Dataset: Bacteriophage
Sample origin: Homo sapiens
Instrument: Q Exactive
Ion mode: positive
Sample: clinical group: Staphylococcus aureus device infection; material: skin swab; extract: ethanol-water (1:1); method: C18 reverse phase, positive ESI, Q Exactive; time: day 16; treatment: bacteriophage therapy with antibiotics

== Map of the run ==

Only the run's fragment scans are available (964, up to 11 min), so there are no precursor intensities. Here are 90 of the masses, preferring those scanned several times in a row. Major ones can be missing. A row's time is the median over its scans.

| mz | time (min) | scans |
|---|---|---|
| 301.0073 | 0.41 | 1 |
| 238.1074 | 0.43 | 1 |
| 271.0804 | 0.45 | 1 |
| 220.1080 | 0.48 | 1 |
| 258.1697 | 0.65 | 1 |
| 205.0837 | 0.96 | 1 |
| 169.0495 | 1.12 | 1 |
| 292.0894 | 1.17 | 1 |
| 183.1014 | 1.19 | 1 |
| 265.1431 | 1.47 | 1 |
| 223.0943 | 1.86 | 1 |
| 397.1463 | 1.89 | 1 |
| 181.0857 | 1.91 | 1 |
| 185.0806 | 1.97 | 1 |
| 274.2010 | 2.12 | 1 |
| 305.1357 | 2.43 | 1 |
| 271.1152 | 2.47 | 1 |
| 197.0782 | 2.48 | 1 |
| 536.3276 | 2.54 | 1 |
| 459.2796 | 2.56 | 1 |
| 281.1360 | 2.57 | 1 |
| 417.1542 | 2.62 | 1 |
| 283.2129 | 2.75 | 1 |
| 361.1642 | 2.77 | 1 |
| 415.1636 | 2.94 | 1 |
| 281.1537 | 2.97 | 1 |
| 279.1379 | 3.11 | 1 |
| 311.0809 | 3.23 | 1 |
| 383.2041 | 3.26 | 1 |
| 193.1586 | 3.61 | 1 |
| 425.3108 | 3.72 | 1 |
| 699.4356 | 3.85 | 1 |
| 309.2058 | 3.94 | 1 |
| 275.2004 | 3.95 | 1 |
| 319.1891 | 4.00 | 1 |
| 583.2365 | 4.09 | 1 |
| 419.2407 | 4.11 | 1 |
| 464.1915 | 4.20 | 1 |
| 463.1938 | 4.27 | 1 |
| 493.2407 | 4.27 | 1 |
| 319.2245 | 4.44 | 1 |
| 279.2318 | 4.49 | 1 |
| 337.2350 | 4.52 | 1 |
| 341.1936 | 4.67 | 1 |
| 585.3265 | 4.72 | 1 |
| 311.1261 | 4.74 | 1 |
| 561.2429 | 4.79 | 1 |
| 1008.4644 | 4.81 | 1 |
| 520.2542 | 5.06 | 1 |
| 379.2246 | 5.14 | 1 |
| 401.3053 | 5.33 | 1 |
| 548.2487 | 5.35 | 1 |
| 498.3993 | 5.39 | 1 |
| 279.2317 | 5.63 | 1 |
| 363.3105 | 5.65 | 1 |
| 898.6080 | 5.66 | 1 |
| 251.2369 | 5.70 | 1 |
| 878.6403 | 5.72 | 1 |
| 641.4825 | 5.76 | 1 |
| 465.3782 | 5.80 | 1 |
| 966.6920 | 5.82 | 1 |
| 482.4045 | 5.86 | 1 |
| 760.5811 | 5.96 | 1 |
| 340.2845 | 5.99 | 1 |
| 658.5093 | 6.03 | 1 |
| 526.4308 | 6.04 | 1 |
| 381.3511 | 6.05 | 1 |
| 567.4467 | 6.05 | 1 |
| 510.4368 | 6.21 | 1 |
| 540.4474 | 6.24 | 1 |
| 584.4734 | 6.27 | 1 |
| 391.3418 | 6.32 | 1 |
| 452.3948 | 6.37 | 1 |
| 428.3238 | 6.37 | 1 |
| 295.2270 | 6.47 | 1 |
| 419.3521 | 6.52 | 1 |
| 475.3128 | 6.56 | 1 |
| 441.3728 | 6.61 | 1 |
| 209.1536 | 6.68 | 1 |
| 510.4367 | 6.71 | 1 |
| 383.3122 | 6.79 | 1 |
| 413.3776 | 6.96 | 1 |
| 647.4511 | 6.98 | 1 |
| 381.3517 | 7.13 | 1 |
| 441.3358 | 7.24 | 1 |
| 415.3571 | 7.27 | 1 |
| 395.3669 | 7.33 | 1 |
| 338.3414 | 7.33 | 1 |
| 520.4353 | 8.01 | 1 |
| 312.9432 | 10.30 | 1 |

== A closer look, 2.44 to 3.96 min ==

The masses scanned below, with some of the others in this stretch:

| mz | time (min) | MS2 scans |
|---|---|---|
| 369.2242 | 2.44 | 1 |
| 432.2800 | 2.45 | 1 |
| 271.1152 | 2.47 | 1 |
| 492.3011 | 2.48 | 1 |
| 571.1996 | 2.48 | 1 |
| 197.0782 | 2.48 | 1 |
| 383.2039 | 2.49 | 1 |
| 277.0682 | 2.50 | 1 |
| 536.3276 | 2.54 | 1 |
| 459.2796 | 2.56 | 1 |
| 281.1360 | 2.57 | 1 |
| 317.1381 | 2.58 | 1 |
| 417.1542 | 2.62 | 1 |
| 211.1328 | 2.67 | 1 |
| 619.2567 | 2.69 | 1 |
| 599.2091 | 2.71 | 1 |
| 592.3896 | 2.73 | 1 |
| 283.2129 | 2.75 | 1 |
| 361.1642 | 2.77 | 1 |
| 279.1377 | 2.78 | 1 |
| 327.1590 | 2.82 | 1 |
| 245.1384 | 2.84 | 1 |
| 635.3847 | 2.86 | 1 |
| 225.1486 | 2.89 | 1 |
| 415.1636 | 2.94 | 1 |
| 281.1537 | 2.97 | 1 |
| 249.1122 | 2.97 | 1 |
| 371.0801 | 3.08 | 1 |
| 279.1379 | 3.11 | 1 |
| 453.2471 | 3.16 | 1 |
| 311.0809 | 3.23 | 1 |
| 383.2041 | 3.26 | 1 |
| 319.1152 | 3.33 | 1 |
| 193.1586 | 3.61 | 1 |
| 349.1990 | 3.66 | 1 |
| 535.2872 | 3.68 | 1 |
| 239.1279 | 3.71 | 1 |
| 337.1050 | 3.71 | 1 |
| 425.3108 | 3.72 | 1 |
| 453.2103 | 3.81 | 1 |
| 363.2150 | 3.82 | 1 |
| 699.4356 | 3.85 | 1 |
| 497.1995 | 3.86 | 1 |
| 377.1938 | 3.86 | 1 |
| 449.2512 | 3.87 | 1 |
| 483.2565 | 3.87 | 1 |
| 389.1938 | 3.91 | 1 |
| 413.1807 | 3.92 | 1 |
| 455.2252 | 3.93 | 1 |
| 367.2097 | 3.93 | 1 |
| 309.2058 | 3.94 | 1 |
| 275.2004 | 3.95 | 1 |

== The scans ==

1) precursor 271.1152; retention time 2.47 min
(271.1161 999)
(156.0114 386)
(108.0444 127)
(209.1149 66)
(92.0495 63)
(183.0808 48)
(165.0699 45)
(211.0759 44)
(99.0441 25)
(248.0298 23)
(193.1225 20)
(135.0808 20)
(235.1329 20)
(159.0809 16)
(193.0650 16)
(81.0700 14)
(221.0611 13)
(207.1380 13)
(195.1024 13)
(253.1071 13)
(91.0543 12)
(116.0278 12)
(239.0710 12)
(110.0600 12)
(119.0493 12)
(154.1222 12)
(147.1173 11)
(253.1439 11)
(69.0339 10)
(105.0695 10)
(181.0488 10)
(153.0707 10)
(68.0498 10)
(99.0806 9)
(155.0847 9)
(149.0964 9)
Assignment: Low-mass fragments fit 135.0808 C9H11O+, 108.0444 C6H6NO+, 99.0441 C5H7O2+, 92.0495 C6H6N+.

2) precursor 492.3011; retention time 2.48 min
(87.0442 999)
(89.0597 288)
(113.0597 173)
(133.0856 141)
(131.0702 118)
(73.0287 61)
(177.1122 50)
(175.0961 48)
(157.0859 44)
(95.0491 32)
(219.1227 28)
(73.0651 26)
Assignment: Tentatively OCCOCCOCCOCCOCCOOCCOCCOCCOCCOCCO or a related isomer (C20H42O12, [M+NH4]+). (p = 0.52). Class: Organooxygen compounds.
Peak assignments:
177.1122 C8H17O4+
175.0961 C8H15O4+
157.0859 C8H13O3+
133.0856 C6H13O3+
131.0702 C6H11O3+
113.0597 C6H9O2+
89.0597 C4H9O2+
87.0442 C4H7O2+
73.0287 C3H5O2+
Ranked candidates for C20H42O12 [M+NH4]+:
0.20 OCCOCCOCCOCCOCCOOCCOCCOCCOCCOCCO
0.80 something else

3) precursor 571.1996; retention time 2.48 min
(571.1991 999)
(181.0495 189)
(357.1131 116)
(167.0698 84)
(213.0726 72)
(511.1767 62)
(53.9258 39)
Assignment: C24H36NaO14+; most likely C24H36O14 as [M+Na]+. No structure assigned. (p = 0.79).
Peak assignments:
571.1991 C24H36NaO14+ precursor
213.0726 C8H14NaO5+
181.0495 C9H9O4+
167.0698 C9H11O3+

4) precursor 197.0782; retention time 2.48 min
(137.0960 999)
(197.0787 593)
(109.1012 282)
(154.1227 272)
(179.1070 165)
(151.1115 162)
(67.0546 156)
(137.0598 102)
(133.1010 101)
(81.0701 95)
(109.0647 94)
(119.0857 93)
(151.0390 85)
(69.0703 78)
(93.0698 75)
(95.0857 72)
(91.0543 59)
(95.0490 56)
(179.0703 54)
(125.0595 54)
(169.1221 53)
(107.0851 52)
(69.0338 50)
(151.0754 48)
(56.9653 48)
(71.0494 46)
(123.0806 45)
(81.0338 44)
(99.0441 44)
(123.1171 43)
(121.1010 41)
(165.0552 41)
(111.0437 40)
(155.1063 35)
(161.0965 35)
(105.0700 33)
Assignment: Tentative composition C8H14NaO4+. Much of the strong signal is not assigned to this ion.

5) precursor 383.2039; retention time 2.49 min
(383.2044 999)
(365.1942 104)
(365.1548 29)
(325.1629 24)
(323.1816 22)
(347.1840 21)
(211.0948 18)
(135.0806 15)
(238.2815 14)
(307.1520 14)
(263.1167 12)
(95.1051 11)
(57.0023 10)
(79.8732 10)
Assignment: Tentative composition C18H32NaO7+. (p = 0.78).
Peak assignments:
383.2044 C18H32NaO7+ precursor
365.1942 C18H30NaO6+ (H2O lost)
325.1629 C15H26NaO6+ (C3H6O lost)
307.1520 C15H24NaO5+ (C3H8O2 lost)
211.0948 C9H16NaO4+
135.0806 C9H11O+

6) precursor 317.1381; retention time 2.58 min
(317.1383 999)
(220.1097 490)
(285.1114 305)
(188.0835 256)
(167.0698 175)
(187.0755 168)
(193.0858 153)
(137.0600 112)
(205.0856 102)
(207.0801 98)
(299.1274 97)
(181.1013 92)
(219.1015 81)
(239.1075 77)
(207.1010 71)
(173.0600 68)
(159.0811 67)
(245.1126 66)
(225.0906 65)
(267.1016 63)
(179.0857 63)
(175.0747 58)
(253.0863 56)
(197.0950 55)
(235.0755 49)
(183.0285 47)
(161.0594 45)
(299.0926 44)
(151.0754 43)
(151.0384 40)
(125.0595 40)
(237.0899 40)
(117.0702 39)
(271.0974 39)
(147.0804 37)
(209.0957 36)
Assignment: The ion is C18H21O5+. (p = 1.00).
Peak assignments:
317.1383 C18H21O5+ precursor
299.1274 C18H19O4+ (H2O lost)
285.1114 C17H17O4+ (CH4O lost)
271.0974 C16H15O4+ (C2H6O lost)
267.1016 C17H15O3+
253.0863 C16H13O3+
239.1075 C16H15O2+ (C2H6O3 lost)
235.0755 C16H11O2+
225.0906 C15H13O2+ (C3H8O3 lost)
220.1097 C13H16O3+•
219.1015 C13H15O3+ (C5H6O2 lost)
209.0957 C15H13O+
207.1010 C12H15O3+
207.0801 C15H11O+
205.0856 C12H13O3+
193.0858 C11H13O3+
188.0835 C12H12O2+•
187.0755 C12H11O2+
183.0285 C8H7O5+
181.1013 C14H13+
179.0857 C14H11+
175.0747 C11H11O2+
173.0600 C11H9O2+
167.0698 C9H11O3+
161.0594 C10H9O2+
159.0811 C11H11O+
151.0754 C9H11O2+
151.0384 C8H7O3+
147.0804 C10H11O+
137.0600 C8H9O2+
125.0595 C7H9O2+
117.0702 C9H9+

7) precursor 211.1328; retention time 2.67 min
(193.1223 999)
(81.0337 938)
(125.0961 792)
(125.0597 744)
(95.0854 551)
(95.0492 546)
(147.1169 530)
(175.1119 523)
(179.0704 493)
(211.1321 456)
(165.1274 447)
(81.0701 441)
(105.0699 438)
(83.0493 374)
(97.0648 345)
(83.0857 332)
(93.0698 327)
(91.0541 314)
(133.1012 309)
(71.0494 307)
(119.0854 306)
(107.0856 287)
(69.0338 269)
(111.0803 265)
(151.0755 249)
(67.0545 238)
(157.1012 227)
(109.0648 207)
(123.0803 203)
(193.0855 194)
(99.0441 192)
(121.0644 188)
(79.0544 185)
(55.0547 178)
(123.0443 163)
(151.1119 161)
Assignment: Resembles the [M+H-H2O]+ spectrum of 2-(6-hydroxy-6-methyloctyl)-2H-furan-5-one (CCC(C)(O)CCCCCC1C=CC(=O)O1, m/z 209.1536); the precursor differs by +O -CH2. That gives C12H19O3+. The link is tentative.
Peak assignments:
211.1321 C12H19O3+ precursor
193.1223 C12H17O2+ (H2O lost)
175.1119 C12H15O+ (2 H2O lost)
165.1274 C11H17O+ (CH2O2 lost)
151.1119 C10H15O+ (C2H4O2 lost)
151.0755 C9H11O2+ (C3H8O lost)
147.1169 C11H15+ (CH2O2 + H2O lost)
133.1012 C10H13+ (C2H6O3 lost)
125.0961 C8H13O+ (C4H6O2 lost)
125.0597 C7H9O2+ (C5H10O lost)
123.0803 C8H11O+ (C4H8O2 lost)
123.0443 C7H7O2+ (C5H12O lost)
121.0644 C8H9O+ (C4H10O2 lost)
119.0854 C9H11+ (C3H8O3 lost)
111.0803 C7H11O+
109.0648 C7H9O+
107.0856 C8H11+
105.0699 C8H9+
99.0441 C5H7O2+
97.0648 C6H9O+
95.0854 C7H11+
95.0492 C6H7O+
93.0698 C7H9+
91.0541 C7H7+
83.0857 C6H11+
83.0493 C5H7O+
81.0701 C6H9+
81.0337 C5H5O+
79.0544 C6H7+
71.0494 C4H7O+
69.0338 C4H5O+
67.0545 C5H7+
55.0547 C4H7+

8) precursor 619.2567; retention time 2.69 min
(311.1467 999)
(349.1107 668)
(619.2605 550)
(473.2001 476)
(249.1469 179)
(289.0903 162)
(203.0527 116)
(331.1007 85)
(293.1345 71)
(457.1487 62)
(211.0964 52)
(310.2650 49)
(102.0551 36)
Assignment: C26H44NaO15+; most likely C26H44O15 as [M+Na]+. No structure assigned. (p = 0.96). Class: Fatty Acyls.
Peak assignments:
619.2605 C26H44NaO15+ precursor
473.2001 C20H34NaO11+
349.1107 C12H22NaO10+
331.1007 C12H20NaO9+
311.1467 C14H24NaO6+
289.0903 C10H18NaO8+
249.1469 C13H22NaO3+
211.0964 C11H15O4+
203.0527 C6H12NaO6+

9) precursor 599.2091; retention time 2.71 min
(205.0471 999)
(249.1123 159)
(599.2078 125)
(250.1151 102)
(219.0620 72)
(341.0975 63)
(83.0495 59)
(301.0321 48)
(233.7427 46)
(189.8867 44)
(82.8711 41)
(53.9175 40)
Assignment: C29H36NaO12+; most likely C29H36O12 as [M+Na]+. No structure assigned. (p = 0.96).
Peak assignments:
599.2078 C29H36NaO12+ precursor
301.0321 C13H10NaO7+
249.1123 C14H17O4+
219.0620 C10H12NaO4+
205.0471 C9H10NaO4+
83.0495 C5H7O+

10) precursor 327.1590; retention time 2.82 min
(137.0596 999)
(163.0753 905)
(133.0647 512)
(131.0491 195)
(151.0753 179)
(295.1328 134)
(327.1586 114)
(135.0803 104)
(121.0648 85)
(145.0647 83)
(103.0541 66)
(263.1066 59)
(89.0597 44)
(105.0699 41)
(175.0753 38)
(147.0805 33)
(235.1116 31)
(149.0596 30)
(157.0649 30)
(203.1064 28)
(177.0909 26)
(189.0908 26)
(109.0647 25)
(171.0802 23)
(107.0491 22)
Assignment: The ion is C20H23O4+. (p = 1.00).
Peak assignments:
327.1586 C20H23O4+ precursor
295.1328 C19H19O3+ (CH4O lost)
263.1066 C18H15O2+
163.0753 C10H11O2+
151.0753 C9H11O2+
145.0647 C10H9O+
137.0596 C8H9O2+
135.0803 C9H11O+
133.0647 C9H9O+
131.0491 C9H7O+
121.0648 C8H9O+
105.0699 C8H9+
103.0541 C8H7+

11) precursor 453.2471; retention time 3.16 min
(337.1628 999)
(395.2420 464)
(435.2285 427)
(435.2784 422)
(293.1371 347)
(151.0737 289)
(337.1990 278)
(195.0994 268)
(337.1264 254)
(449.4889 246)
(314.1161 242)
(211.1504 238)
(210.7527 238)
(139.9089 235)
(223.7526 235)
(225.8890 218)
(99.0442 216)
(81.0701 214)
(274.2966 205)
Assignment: Low-mass fragments fit 99.0442 C5H7O2+, 81.0701 C6H9+.

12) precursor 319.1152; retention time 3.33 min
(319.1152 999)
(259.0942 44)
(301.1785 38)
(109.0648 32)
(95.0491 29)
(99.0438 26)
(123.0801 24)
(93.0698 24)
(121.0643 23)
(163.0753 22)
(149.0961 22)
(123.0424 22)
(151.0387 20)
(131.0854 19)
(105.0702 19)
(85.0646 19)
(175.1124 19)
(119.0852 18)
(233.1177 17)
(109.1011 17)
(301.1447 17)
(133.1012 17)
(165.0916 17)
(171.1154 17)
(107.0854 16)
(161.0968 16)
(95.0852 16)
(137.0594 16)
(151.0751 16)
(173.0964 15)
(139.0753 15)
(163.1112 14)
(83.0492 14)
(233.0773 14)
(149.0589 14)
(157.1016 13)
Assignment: C15H20NaO6+; most likely C15H20O6 as [M+Na]+. No structure assigned. (p = 0.95).
Peak assignments:
319.1152 C15H20NaO6+ precursor
259.0942 C13H16NaO4+ (C2H4O2 lost)
233.1177 C14H17O3+ (CH3NaO3 lost)
175.1124 C12H15O+
173.0964 C12H13O+
165.0916 C10H13O2+
163.1112 C11H15O+
163.0753 C10H11O2+
161.0968 C11H13O+
157.1016 C12H13+
151.0751 C9H11O2+
151.0387 C8H7O3+
149.0961 C10H13O+
149.0589 C9H9O2+
139.0753 C8H11O2+
137.0594 C8H9O2+
133.1012 C10H13+
131.0854 C10H11+
123.0801 C8H11O+
123.0424 C5H8NaO2+
121.0643 C8H9O+
119.0852 C9H11+
109.1011 C8H13+
109.0648 C7H9O+
107.0854 C8H11+
105.0702 C8H9+
99.0438 C5H7O2+
95.0852 C7H11+
95.0491 C6H7O+
93.0698 C7H9+
85.0646 C5H9O+
83.0492 C5H7O+
Ranked candidates for C15H20O6 [M+Na]+:
0.07 Cyclocalopin A, CC1=CCC2(C(O)C1=O)C1C(C)COC(=O)C1OC2(C)O
0.04 Deoxynivalenol, CC1=CC2OC3C(O)CC(C)(C34CO4)C2(CO)C(O)C1=O
0.89 something else

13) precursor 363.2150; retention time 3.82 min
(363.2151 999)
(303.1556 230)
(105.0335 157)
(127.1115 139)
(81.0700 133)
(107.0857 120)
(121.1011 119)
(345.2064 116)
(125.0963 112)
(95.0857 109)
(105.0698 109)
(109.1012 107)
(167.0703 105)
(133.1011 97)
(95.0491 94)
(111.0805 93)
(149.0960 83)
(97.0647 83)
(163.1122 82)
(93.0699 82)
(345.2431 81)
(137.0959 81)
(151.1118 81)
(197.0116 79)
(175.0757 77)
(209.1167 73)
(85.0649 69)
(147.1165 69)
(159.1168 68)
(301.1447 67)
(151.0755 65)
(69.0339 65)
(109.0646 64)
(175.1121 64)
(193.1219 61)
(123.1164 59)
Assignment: Low-mass fragments fit 167.0703 C9H11O3+, 163.1122 C11H15O+, 159.1168 C12H15+, 151.1118 C10H15O+, 151.0755 C9H11O2+, 149.0960 C10H13O+, 147.1165 C11H15+, 137.0959 C9H13O+, 133.1011 C10H13+, 127.1115 C8H15O+, 125.0963 C8H13O+, 123.1164 C9H15+, 121.1011 C9H13+, 111.0805 C7H11O+, 109.1012 C8H13+, 109.0646 C7H9O+, 107.0857 C8H11+, 105.0698 C8H9+, 97.0647 C6H9O+, 95.0857 C7H11+, 95.0491 C6H7O+, 93.0699 C7H9+, 85.0649 C5H9O+, 81.0700 C6H9+, 69.0339 C4H5O+.

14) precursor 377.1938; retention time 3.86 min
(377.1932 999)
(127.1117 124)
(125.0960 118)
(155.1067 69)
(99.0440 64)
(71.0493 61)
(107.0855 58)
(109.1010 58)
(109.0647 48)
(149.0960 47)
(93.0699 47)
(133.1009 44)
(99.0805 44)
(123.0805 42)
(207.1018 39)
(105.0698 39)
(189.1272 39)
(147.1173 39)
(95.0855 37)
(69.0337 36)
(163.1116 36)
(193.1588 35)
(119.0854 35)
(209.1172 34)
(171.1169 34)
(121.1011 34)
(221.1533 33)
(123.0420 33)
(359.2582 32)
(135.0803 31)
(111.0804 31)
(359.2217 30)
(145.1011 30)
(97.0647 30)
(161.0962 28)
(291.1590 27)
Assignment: The ion is C19H30NaO6+. Another ion of the same compound would help confirm this. (p = 0.95).
Peak assignments:
377.1932 C19H30NaO6+ precursor
291.1590 C17H23O4+
221.1533 C14H21O2+
209.1172 C12H17O3+
207.1018 C12H15O3+
193.1588 C13H21O+
189.1272 C13H17O+
171.1169 C13H15+
163.1116 C11H15O+
161.0962 C11H13O+
155.1067 C9H15O2+
149.0960 C10H13O+
147.1173 C11H15+
145.1011 C11H13+
135.0803 C9H11O+
133.1009 C10H13+
127.1117 C8H15O+
125.0960 C8H13O+
123.0805 C8H11O+
123.0420 C5H8NaO2+
121.1011 C9H13+
119.0854 C9H11+
111.0804 C7H11O+
109.1010 C8H13+
109.0647 C7H9O+
107.0855 C8H11+
105.0698 C8H9+
99.0805 C6H11O+
99.0440 C5H7O2+
97.0647 C6H9O+
95.0855 C7H11+
93.0699 C7H9+
71.0493 C4H7O+
69.0337 C4H5O+

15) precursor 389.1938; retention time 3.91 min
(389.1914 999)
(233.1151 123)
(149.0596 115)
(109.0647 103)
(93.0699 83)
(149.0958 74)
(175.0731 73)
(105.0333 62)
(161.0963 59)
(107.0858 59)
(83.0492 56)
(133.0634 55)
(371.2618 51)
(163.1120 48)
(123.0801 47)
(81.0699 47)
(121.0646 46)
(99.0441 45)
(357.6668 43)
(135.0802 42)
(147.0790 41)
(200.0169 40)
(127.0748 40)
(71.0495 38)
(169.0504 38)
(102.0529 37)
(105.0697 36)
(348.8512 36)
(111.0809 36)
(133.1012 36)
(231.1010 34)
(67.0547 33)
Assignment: Tentative composition C20H30NaO6+. (p = 0.59).
Peak assignments:
389.1914 C20H30NaO6+ precursor
233.1151 C12H18NaO3+
231.1010 C14H15O3+
175.0731 C9H12NaO2+
169.0504 C8H9O4+
163.1120 C11H15O+
161.0963 C11H13O+
149.0958 C10H13O+
149.0596 C9H9O2+
147.0790 C8H12NaO+
135.0802 C9H11O+
133.1012 C10H13+
127.0748 C7H11O2+
123.0801 C8H11O+
121.0646 C8H9O+
111.0809 C7H11O+
109.0647 C7H9O+
107.0858 C8H11+
105.0697 C8H9+
105.0333 C7H5O+
99.0441 C5H7O2+
93.0699 C7H9+
83.0492 C5H7O+
81.0699 C6H9+
71.0495 C4H7O+
67.0547 C5H7+

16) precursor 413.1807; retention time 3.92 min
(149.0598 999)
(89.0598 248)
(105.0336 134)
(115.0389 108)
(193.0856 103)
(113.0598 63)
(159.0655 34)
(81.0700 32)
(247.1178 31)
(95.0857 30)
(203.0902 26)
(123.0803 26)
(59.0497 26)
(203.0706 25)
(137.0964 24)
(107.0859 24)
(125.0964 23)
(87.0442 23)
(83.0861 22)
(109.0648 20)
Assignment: C20H29O9+; most likely C20H28O9 as [M+H]+. No structure assigned. (p = 0.82). Class: Benzene and substituted derivatives.
Peak assignments:
193.0856 C11H13O3+
149.0598 C9H9O2+
115.0389 C5H7O3+
113.0598 C6H9O2+
105.0336 C7H5O+
89.0598 C4H9O2+

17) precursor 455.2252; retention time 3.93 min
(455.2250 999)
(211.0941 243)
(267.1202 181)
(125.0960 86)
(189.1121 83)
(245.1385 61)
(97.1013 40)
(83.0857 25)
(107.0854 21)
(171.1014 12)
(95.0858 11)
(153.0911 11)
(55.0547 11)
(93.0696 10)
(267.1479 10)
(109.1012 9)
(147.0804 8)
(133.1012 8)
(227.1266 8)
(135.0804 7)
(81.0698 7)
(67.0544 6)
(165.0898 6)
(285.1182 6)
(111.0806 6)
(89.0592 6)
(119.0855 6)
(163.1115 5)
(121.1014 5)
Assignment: Tentative composition C21H36NaO9+.
Peak assignments:
455.2250 C21H36NaO9+ precursor
267.1202 C12H20NaO5+
245.1385 C12H21O5+
211.0941 C9H16NaO4+
189.1121 C9H17O4+
171.1014 C9H15O3+
153.0911 C9H13O2+
125.0960 C8H13O+
107.0854 C8H11+
97.1013 C7H13+
95.0858 C7H11+
93.0696 C7H9+
83.0857 C6H11+
55.0547 C4H7+

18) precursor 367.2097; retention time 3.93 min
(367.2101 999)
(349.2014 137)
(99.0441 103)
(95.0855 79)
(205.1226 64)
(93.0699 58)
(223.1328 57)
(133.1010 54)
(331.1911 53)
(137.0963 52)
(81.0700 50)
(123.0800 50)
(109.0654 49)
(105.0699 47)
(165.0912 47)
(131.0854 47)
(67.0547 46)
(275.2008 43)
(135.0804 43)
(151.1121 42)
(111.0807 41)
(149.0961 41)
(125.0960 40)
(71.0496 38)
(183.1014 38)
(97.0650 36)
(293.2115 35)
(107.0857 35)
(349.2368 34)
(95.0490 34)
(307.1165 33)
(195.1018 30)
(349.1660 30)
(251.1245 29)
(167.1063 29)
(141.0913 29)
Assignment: Tentative composition C18H32NaO6+. This scan alone may not settle the call. (p = 0.77).
Peak assignments:
367.2101 C18H32NaO6+ precursor
293.2115 C18H29O3+
275.2008 C18H27O2+
251.1245 C12H20NaO4+
223.1328 C13H19O3+
195.1018 C11H15O3+
183.1014 C10H15O3+
167.1063 C10H15O2+
165.0912 C10H13O2+
151.1121 C10H15O+
149.0961 C10H13O+
141.0913 C8H13O2+
137.0963 C9H13O+
135.0804 C9H11O+
133.1010 C10H13+
131.0854 C10H11+
125.0960 C8H13O+
123.0800 C8H11O+
111.0807 C7H11O+
109.0654 C7H9O+
107.0857 C8H11+
105.0699 C8H9+
99.0441 C5H7O2+
97.0650 C6H9O+
95.0855 C7H11+
95.0490 C6H7O+
93.0699 C7H9+
81.0700 C6H9+
71.0496 C4H7O+
67.0547 C5H7+

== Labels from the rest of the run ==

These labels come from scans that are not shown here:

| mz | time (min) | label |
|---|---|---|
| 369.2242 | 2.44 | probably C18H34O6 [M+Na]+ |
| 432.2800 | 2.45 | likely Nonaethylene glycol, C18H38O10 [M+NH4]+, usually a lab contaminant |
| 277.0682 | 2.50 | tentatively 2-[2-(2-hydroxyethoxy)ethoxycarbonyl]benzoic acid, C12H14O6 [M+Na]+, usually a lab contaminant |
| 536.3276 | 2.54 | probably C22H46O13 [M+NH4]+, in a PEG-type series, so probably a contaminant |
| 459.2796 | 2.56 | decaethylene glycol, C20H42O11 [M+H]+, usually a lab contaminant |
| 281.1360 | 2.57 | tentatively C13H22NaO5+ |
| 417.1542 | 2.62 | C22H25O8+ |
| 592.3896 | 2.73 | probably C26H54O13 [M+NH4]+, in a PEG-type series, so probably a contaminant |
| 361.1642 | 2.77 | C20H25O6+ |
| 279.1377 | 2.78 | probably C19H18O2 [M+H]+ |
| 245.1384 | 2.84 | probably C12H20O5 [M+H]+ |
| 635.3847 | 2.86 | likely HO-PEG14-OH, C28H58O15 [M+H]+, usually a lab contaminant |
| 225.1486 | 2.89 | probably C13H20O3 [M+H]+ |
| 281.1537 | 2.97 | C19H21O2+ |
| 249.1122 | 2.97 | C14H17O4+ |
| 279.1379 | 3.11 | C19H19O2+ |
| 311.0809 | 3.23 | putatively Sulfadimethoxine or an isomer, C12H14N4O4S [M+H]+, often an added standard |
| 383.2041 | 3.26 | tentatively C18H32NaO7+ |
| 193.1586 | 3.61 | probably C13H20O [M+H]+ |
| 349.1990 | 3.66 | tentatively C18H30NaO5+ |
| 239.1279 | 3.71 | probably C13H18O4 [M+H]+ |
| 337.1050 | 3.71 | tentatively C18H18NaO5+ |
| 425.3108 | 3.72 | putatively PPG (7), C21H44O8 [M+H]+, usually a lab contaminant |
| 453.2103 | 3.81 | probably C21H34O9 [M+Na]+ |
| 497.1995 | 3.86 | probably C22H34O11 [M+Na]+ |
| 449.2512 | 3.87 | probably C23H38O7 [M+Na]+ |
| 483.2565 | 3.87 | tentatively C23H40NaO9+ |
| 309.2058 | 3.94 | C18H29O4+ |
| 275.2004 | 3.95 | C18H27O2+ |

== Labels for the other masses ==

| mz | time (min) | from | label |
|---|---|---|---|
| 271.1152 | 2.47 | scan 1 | no label |
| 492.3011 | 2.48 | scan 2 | tentatively OCCOCCOCCOCCOCCOOCCOCCOCCOCCOCCO or an isomer, C20H42O12 [M+NH4]+, usually a lab contaminant |
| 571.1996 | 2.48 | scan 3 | probably C24H36O14 [M+Na]+ |
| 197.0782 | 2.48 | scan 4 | tentatively C8H14NaO4+ (the spectrum may be mixed) |
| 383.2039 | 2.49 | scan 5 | tentatively C18H32NaO7+ |
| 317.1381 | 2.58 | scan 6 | C18H21O5+ |
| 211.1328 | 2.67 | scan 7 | C12H19O3+ |
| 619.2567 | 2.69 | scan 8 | probably C26H44O15 [M+Na]+ |
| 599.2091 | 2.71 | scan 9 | probably C29H36O12 [M+Na]+ |
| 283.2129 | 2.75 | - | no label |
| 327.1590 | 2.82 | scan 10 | C20H23O4+ |
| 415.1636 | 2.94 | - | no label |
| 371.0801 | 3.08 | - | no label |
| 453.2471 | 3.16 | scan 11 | no label |
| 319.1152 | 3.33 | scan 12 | probably C15H20O6 [M+Na]+ |
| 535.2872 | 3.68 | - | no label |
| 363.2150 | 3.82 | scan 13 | no label |
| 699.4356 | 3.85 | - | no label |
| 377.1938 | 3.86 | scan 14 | probably C19H30NaO6+ |
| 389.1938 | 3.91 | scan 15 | tentatively C20H30NaO6+ |
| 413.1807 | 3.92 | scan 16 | probably C20H28O9 [M+H]+ |
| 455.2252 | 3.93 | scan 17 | tentatively C21H36NaO9+ |
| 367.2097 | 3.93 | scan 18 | tentatively C18H32NaO6+ |